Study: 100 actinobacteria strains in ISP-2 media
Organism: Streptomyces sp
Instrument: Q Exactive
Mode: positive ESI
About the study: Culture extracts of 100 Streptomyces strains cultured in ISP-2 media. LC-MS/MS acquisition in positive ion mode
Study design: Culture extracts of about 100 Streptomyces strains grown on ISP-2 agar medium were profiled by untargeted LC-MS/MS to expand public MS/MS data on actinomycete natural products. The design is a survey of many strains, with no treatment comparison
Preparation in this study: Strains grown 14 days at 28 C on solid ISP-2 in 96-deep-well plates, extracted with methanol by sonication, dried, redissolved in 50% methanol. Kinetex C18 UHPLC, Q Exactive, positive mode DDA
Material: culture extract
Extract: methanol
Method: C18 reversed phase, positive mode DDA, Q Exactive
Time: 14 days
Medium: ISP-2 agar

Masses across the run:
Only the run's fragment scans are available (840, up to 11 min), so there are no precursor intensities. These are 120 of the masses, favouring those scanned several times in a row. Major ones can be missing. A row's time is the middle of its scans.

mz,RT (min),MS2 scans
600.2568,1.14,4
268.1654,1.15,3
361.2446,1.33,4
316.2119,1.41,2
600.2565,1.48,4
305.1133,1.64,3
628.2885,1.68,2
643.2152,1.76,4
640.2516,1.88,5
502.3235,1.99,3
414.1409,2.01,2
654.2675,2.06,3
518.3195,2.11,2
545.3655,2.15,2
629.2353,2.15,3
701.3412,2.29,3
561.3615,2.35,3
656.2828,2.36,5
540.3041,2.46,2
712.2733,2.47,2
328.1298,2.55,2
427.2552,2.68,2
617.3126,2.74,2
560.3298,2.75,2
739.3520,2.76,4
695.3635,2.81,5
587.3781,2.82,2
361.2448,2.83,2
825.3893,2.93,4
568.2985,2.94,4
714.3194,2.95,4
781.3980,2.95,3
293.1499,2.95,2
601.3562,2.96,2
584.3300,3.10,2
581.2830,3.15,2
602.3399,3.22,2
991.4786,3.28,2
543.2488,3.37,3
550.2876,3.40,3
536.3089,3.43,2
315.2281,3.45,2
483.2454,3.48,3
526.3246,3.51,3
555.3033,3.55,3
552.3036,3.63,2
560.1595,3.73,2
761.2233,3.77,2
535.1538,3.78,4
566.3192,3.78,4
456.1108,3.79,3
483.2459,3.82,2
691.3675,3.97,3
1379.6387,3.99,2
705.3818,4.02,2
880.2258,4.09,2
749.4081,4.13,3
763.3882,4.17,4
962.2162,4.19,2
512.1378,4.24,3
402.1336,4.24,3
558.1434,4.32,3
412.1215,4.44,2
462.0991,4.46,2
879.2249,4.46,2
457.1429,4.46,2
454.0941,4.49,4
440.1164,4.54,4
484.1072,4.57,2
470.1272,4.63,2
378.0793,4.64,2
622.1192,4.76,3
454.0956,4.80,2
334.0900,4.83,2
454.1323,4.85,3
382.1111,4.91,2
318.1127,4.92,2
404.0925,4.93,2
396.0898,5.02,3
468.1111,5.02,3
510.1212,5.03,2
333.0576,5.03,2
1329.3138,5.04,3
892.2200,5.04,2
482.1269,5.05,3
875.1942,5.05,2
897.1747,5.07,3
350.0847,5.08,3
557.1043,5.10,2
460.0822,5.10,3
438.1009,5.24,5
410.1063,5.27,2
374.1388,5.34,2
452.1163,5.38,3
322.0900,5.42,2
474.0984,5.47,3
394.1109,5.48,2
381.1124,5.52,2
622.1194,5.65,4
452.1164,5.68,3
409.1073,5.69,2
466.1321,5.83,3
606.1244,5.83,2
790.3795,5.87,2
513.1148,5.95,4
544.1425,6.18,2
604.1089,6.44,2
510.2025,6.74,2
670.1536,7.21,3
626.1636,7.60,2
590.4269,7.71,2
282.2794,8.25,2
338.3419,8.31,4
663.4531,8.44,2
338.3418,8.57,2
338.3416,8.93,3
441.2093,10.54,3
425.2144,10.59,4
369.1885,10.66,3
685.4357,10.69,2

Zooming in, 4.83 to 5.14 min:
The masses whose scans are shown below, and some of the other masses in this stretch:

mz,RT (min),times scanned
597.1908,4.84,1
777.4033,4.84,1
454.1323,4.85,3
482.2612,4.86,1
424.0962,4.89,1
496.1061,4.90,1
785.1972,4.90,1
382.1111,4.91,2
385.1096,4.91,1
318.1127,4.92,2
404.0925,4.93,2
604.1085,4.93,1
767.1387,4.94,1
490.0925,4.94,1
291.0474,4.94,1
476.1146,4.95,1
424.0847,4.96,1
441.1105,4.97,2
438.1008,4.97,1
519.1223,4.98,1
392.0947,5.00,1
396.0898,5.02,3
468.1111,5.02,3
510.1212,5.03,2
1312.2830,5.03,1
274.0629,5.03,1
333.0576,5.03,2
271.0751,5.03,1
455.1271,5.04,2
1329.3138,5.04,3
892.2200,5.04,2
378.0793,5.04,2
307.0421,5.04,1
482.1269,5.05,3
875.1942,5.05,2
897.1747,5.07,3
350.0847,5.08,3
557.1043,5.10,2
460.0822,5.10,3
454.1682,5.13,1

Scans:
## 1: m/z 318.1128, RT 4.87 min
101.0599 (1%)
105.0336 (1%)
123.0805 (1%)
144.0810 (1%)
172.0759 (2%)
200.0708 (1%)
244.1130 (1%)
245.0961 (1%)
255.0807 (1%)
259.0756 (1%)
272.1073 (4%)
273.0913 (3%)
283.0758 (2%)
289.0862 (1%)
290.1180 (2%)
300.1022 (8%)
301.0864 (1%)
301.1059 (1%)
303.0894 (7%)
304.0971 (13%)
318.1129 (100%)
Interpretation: The ion is C20H16NO3+. Estimated probability 1.00.
Annotated peaks: 318.1129 precursor; 304.0971 C19H14NO3+ (CH2 lost); 303.0894 C19H13NO3+•; 301.0864 C20H13O3+ (NH3 lost); 300.1022 C20H14NO2+ (H2O lost); 290.1180 C19H16NO2+ (CO lost); 289.0862 C19H13O3+ (CH3N lost); 283.0758 C20H11O2+ (H2O + NH3 lost); 273.0913 C19H13O2+ (CH3NO lost); 272.1073 C19H14NO+ (CH2O2 lost); 259.0756 C18H11O2+ (C2H5NO lost); 255.0807 C19H11O+ (CH5NO2 lost); 245.0961 C18H13O+ (C2H3NO2 lost); 244.1130 C18H14N+ (C2H2O3 lost); 200.0708 C12H10NO2+; 172.0759 C11H10NO+; 144.0810 C10H10N+; 105.0336 C7H5O+

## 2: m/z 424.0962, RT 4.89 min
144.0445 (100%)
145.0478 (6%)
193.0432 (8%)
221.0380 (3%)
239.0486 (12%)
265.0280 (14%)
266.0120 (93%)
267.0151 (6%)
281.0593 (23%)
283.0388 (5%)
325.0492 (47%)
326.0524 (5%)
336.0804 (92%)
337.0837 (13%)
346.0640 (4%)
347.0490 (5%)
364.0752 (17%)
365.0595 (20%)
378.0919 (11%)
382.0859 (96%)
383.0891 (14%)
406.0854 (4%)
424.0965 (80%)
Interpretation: Formula only (level 4): C21H17N3O5S, [M+H]+.
Annotated peaks: 424.0965 precursor; 382.0859 C19H16N3O4S+ (C2H2O lost); 378.0919 C20H16N3O3S+ (CH2O2 lost); 365.0595 C19H13N2O4S+ (C2H5NO lost); 364.0752 C19H14N3O3S+ (C2H4O2 lost); 347.0490 C19H11N2O3S+ (C2H7NO2 lost); 346.0640 C19H12N3O2S+ (C2H6O3 lost); 336.0804 C18H14N3O2S+ (C3H4O3 lost); 266.0120 C11H8NO5S+; 193.0432 C9H9N2OS+; 144.0445 C9H6NO+

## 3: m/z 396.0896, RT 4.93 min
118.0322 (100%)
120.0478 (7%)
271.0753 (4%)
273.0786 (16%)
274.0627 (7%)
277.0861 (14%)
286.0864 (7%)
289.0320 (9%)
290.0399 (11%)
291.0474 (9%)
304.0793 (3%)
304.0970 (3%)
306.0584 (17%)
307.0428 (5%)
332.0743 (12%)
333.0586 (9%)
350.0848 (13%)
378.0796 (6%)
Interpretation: Tentative composition C21H18NO5S+. A better scan would help confirm this. Estimated probability 0.75.
Annotated peaks: 378.0796 C21H16NO4S+ (H2O lost); 350.0848 C20H16NO3S+ (CH2O2 lost); 333.0586 C20H13O3S+ (CH5NO2 lost); 332.0743 C20H14NO2S+ (CH2O2 + H2O lost); 307.0428 C18H11O3S+ (C3H7NO2 lost); 306.0584 C18H12NO2S+ (C3H6O3 lost); 291.0474 C18H11O2S+; 290.0399 C18H10O2S+•; 286.0864 C19H12NO2+; 277.0861 C18H13O3+; 273.0786 C18H11NO2+•; 271.0753 C19H11O2+; 118.0322 C4H8NOS+

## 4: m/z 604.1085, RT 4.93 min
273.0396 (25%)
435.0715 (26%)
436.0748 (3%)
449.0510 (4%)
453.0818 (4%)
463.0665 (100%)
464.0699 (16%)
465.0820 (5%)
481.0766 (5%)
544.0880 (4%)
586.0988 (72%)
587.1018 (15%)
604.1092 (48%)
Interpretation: Ion C30H22NO13+, likely [M+H]+ of C30H21NO13; structure open. Estimated probability 0.86.
Annotated peaks: 604.1092 precursor; 586.0988 C30H20NO12+ (H2O lost); 481.0766 C24H17O11+; 465.0820 C24H17O10+; 463.0665 C24H15O10+; 453.0818 C23H17O10+; 435.0715 C23H15O9+; 273.0396 C14H9O6+

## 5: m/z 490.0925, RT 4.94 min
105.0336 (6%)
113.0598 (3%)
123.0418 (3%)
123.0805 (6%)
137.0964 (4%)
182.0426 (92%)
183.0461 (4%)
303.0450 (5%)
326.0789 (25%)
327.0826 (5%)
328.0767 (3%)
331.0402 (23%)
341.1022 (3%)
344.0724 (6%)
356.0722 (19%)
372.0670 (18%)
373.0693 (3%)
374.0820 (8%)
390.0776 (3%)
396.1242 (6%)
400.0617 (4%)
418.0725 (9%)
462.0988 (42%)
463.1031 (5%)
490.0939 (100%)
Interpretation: Mass differences fit CO to 462.0988. By mass alone: 123.0805 C8H11O+.

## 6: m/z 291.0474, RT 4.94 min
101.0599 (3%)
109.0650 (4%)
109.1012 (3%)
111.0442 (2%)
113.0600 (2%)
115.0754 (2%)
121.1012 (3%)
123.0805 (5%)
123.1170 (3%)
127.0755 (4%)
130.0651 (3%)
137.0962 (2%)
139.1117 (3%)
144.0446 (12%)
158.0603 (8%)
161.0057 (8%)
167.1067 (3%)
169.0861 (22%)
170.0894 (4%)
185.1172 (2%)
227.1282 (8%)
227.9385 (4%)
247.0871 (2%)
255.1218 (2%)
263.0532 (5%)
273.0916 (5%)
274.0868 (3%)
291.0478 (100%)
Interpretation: Mass differences fit CO to 263.0532. By mass alone: 123.0805 C8H11O+, 113.0600 C6H9O2+, 111.0442 C6H7O2+, 109.0650 C7H9O+, 101.0599 C5H9O2+. Candidate ion formulas, none certain: C10H15N2O4S2+, score 0.41.

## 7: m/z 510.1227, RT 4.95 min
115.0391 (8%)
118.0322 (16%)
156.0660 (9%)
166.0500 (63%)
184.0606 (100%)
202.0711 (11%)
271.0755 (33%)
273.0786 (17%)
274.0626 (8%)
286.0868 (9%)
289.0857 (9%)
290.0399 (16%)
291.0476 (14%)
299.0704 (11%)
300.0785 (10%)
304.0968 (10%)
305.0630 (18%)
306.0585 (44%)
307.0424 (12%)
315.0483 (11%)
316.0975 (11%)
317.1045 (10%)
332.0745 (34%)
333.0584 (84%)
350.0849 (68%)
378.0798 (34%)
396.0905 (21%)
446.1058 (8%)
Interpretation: Mass differences fit C5H8O4 to 378.0798, C8H13NO5 to 307.0424. By mass alone: 156.0660 C7H10NO3+, 115.0391 C5H7O3+. Candidate ion formulas, none certain: C26H24NO8S+, score 0.47.

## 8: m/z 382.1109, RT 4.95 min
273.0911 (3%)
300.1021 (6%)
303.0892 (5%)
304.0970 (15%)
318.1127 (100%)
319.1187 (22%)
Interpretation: Tentative composition C21H20NO4S+. Estimated probability 0.51.
Annotated peaks: 318.1127 C20H16NO3+ (CH4OS lost); 304.0970 C19H14NO3+ (C2H6OS lost); 300.1021 C20H14NO2+

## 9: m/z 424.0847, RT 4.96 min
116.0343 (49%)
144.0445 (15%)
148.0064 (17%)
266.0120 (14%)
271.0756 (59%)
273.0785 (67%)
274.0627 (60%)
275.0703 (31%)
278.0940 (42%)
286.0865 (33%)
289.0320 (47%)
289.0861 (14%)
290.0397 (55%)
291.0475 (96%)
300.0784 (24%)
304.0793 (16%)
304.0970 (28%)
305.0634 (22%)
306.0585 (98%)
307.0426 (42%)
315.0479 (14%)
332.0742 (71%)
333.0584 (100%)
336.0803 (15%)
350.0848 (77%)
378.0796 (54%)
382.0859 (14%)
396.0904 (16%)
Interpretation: Mass differences fit CO to 396.0904, CH2O2 to 378.0796, C2H2O3 to 350.0848. Candidate ion formulas, none certain: C14H22N3O8S2+, score 0.71; C22H18NO6S+, score 0.28. If right, neutral C14H21N3O8S2, [M+H]+. Assuming C14H22N3O8S2+: assigned ions: 396.0904 C13H22N3O7S2+, 378.0796 C13H20N3O6S2+, 350.0848 C12H20N3O5S2+, 333.0584 C12H17N2O5S2+, 332.0742 C12H18N3O4S2+, 315.0479 C12H15N2O4S2+, 307.0426 C10H15N2O5S2+, 306.0585 C10H16N3O4S2+, 305.0634 C11H17N2O4S2+, 304.0970 C11H18N3O5S+, 304.0793 C11H18N3O3S2+, 291.0475 C10H15N2O4S2+, 289.0861 C11H17N2O5S+, 289.0320 C10H13N2O4S2+, 286.0865 C11H16N3O4S+, 275.0703 C10H15N2O5S+, 273.0785 C12H17O5S+, 271.0756 C11H15N2O4S+, 148.0064 C4H6NO3S+, 144.0445 C9H6NO+, 116.0343 C4H6NO3+.

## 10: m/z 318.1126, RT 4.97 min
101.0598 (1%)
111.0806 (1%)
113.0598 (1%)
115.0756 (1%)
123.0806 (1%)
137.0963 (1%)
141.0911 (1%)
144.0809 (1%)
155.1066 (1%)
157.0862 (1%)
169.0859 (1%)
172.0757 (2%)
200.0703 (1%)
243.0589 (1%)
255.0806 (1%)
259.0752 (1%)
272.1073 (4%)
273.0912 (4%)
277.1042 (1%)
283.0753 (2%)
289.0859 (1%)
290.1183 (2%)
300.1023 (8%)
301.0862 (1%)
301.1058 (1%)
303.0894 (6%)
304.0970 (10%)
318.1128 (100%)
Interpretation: The ion is C20H16NO3+. Estimated probability 1.00.
Annotated peaks: 318.1128 precursor; 304.0970 C19H14NO3+ (CH2 lost); 303.0894 C19H13NO3+•; 301.0862 C20H13O3+ (NH3 lost); 300.1023 C20H14NO2+ (H2O lost); 290.1183 C19H16NO2+ (CO lost); 289.0859 C19H13O3+ (CH3N lost); 283.0753 C20H11O2+ (H2O + NH3 lost); 273.0912 C19H13O2+ (CH3NO lost); 272.1073 C19H14NO+ (CH2O2 lost); 259.0752 C18H11O2+ (C2H5NO lost); 255.0806 C19H11O+ (CH5NO2 lost); 200.0703 C12H10NO2+; 172.0757 C11H10NO+; 144.0809 C10H10N+; 113.0598 C6H9O2+

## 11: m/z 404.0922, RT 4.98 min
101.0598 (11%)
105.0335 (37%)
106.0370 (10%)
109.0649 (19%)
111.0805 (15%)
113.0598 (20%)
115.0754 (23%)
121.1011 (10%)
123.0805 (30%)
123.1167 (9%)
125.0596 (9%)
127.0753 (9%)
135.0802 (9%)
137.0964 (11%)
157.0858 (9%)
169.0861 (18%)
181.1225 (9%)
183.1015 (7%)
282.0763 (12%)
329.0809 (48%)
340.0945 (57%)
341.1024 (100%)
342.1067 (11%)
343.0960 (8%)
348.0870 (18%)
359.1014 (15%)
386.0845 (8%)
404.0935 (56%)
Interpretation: By mass alone: 169.0861 C9H13O3+, 157.0858 C8H13O3+, 137.0964 C9H13O+, 135.0802 C9H11O+, 127.0753 C7H11O2+, 125.0596 C7H9O2+, 123.1167 C9H15+, 123.0805 C8H11O+, 121.1011 C9H13+, 115.0754 C6H11O2+, 113.0598 C6H9O2+, 111.0805 C7H11O+, 109.0649 C7H9O+, 101.0598 C5H9O2+.

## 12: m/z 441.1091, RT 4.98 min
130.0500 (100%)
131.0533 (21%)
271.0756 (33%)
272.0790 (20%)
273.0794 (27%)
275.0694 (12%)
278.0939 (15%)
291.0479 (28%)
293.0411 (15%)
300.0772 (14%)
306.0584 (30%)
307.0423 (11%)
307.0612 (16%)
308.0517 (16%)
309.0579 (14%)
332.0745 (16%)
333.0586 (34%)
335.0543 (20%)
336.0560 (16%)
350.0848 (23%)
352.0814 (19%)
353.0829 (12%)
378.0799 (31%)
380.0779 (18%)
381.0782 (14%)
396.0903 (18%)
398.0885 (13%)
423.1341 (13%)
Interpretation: By mass alone: 130.0500 C5H8NO3+.

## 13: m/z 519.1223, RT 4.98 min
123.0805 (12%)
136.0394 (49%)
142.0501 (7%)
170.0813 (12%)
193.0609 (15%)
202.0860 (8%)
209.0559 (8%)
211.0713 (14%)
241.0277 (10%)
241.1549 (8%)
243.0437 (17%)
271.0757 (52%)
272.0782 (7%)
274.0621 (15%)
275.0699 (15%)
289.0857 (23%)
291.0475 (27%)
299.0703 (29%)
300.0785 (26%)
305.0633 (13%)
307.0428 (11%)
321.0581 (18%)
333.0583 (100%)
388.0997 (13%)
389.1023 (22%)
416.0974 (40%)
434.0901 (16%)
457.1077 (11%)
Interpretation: By mass alone: 170.0813 C8H12NO3+, 142.0501 C6H8NO3+, 123.0805 C8H11O+. Candidate ion formulas, none certain: C27H23N2O7S+, score 0.30.

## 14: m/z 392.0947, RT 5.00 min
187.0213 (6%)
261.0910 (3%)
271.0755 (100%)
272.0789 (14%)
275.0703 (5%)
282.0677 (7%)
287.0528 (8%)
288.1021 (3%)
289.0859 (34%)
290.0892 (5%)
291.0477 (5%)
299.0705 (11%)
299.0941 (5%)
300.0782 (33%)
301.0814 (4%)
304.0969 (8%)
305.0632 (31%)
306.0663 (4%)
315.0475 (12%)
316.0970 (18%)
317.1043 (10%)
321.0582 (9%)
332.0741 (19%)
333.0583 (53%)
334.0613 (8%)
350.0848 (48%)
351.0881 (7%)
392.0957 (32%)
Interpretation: Mass differences fit C2H2O to 350.0848, C2H4O2 to 332.0741. Candidate ion formulas, none certain: C22H18NO4S+, score 0.43; C14H22N3O6S2+, score 0.10.

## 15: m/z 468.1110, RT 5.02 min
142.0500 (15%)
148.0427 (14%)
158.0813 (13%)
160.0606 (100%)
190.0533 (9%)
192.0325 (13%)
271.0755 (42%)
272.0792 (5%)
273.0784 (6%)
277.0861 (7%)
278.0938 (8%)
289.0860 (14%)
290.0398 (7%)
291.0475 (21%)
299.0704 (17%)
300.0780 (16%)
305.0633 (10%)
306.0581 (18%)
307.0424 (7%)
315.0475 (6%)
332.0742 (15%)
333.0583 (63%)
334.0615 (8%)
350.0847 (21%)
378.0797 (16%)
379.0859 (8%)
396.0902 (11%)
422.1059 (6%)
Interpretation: Mass differences fit C6H10O5 to 306.0581. Candidate ion formulas, none certain: C24H22NO7S+, score 0.75; C16H26N3O9S2+, score 0.25. If right, neutral C24H21NO7S, [M+H]+. Assuming C24H22NO7S+: fragment formulas: 422.1059 C23H20NO5S+, 396.0902 C21H18NO5S+, 378.0797 C21H16NO4S+, 350.0847 C20H16NO3S+, 333.0583 C20H13O3S+, 332.0742 C20H14NO2S+, 315.0475 C20H11O2S+, 307.0424 C18H11O3S+, 306.0581 C18H12NO2S+, 305.0633 C19H13O2S+, 299.0704 C20H11O3+, 291.0475 C18H11O2S+, 289.0860 C19H13O3+, 277.0861 C18H13O3+, 271.0755 C19H11O2+, 192.0325 C6H10NO4S+, 190.0533 C7H12NO3S+, 160.0606 C6H10NO4+, 158.0813 C7H12NO3+, 148.0427 C5H10NO2S+, 142.0500 C6H8NO3+.

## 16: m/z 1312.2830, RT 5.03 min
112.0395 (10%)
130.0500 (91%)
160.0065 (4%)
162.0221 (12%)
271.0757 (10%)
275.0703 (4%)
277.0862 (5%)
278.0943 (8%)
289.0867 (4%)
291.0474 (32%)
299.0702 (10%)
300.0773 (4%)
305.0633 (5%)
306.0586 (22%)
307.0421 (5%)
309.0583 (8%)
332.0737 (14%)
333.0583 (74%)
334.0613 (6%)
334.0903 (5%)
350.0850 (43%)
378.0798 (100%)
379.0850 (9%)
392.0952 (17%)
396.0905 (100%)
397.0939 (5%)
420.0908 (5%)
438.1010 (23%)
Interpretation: By mass alone: 130.0500 C5H8NO3+, 112.0395 C5H6NO2+.

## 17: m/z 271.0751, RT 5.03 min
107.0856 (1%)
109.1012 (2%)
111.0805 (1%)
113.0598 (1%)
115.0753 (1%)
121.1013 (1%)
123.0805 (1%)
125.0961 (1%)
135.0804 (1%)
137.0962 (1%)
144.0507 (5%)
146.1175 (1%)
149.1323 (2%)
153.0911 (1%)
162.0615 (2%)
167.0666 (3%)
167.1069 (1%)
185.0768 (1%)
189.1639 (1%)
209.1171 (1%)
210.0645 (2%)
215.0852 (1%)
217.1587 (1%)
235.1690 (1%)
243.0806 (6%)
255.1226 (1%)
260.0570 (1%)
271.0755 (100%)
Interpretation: Tentative composition C19H11O2+. Possibly formed in the source.

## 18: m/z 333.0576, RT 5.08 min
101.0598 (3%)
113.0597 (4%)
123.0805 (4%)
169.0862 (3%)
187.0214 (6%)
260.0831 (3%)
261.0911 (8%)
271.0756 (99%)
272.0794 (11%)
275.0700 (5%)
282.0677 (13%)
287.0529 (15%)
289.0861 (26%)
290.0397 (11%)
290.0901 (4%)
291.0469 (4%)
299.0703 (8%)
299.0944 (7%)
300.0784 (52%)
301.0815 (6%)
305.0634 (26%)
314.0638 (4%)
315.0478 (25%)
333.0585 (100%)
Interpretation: Likely metal adduct ion. Estimated probability 0.54.

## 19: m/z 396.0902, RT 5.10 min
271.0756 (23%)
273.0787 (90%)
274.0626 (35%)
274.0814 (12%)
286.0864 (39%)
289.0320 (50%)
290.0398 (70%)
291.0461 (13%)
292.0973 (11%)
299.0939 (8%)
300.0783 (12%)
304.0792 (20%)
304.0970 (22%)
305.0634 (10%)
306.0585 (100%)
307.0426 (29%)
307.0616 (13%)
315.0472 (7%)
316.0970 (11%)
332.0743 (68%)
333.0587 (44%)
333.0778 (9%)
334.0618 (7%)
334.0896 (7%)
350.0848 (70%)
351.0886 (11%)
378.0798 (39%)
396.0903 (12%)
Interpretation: Tentative composition C21H18NO5S+. Estimated probability 0.77.
Annotated peaks: 396.0903 precursor; 378.0798 C21H16NO4S+ (H2O lost); 350.0848 C20H16NO3S+ (CH2O2 lost); 334.0896 C20H16NO2S+ (CH2O3 lost); 333.0587 C20H13O3S+ (CH5NO2 lost); 332.0743 C20H14NO2S+ (CH2O2 + H2O lost); 316.0970 C20H14NO3+ (CH4O2S lost); 315.0472 C20H11O2S+; 307.0426 C18H11O3S+ (C3H7NO2 lost); 306.0585 C18H12NO2S+ (C3H6O3 lost); 305.0634 C19H13O2S+ (C2H5NO3 lost); 304.0970 C19H14NO3+ (C2H4O2S lost); 304.0792 C19H14NOS+ (C2H4O4 lost); 300.0783 C20H12O3+•; 292.0973 C18H14NO3+; 290.0398 C18H10O2S+•; 286.0864 C19H12NO2+; 274.0626 C18H10O3+•; 273.0787 C18H11NO2+•; 271.0756 C19H11O2+

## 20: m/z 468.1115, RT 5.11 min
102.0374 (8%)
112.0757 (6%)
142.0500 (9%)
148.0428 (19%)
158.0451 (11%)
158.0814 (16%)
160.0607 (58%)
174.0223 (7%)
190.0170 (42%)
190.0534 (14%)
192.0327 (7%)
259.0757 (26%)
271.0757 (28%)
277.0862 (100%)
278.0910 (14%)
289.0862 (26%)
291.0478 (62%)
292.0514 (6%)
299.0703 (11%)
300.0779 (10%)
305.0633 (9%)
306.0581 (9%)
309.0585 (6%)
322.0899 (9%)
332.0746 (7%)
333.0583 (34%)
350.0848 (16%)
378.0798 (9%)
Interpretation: Candidate ion formulas, none certain: C24H22NO7S+, score 0.89. If right, neutral C24H21NO7S, [M+H]+. Assuming C24H22NO7S+: peaks explained: 378.0798 C21H16NO4S+, 350.0848 C20H16NO3S+, 333.0583 C20H13O3S+, 332.0746 C20H14NO2S+, 322.0899 C19H16NO2S+, 309.0585 C18H13O3S+, 306.0581 C18H12NO2S+, 305.0633 C19H13O2S+, 299.0703 C20H11O3+, 291.0478 C18H11O2S+, 289.0862 C19H13O3+, 277.0862 C18H13O3+, 271.0757 C19H11O2+, 259.0757 C18H11O2+, 192.0327 C6H10NO4S+, 190.0534 C7H12NO3S+, 190.0170 C6H8NO4S+, 174.0223 C6H8NO3S+, 160.0607 C6H10NO4+, 158.0814 C7H12NO3+, 158.0451 C6H8NO4+, 148.0428 C5H10NO2S+, 142.0500 C6H8NO3+, 112.0757 C6H10NO+, 102.0374 C4H8NS+.

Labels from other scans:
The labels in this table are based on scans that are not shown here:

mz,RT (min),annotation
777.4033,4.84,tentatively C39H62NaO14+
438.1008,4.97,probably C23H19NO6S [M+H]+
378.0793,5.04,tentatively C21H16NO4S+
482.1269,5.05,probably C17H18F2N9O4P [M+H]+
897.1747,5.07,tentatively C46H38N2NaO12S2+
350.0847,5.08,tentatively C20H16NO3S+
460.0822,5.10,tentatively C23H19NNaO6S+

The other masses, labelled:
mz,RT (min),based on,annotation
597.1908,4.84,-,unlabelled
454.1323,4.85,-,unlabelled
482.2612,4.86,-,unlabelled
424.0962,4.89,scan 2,probably C21H17N3O5S [M+H]+
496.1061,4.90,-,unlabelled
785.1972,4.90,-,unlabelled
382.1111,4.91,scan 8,tentatively C21H20NO4S+
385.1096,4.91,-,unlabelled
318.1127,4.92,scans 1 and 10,C20H16NO3+
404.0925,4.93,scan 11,unlabelled
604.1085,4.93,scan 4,probably C30H21NO13 [M+H]+
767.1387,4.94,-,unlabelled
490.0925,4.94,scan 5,unlabelled
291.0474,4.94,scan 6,unlabelled
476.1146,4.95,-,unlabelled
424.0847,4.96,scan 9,unlabelled
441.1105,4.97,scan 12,unlabelled
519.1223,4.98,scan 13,unlabelled
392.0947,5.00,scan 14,unlabelled
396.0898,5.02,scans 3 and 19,tentatively C21H18NO5S+
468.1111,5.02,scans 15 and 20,unlabelled
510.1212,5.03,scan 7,unlabelled
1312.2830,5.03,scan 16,unlabelled
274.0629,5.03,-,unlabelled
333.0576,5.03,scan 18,probably a metal adduct ion
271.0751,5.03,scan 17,tentatively C19H11O2+
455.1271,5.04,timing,probably [M+NH4]+ of the molecule that gives 438.1008 (C23H19NO6S)
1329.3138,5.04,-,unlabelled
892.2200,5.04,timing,probably [2M+NH4]+ of the molecule that gives 438.1008 (C23H19NO6S)
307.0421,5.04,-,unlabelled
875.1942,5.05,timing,probably [2M+H]+ of the molecule that gives 438.1008 (C23H19NO6S)
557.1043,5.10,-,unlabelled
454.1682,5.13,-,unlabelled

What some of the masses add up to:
- At 4.97 min, 4 masses probably come from one molecule, C23H19NO6S: 438.1008 [M+H]+, 455.1271 [M+NH4]+, 875.1942 [2M+H]+ and 892.2200 [2M+NH4]+.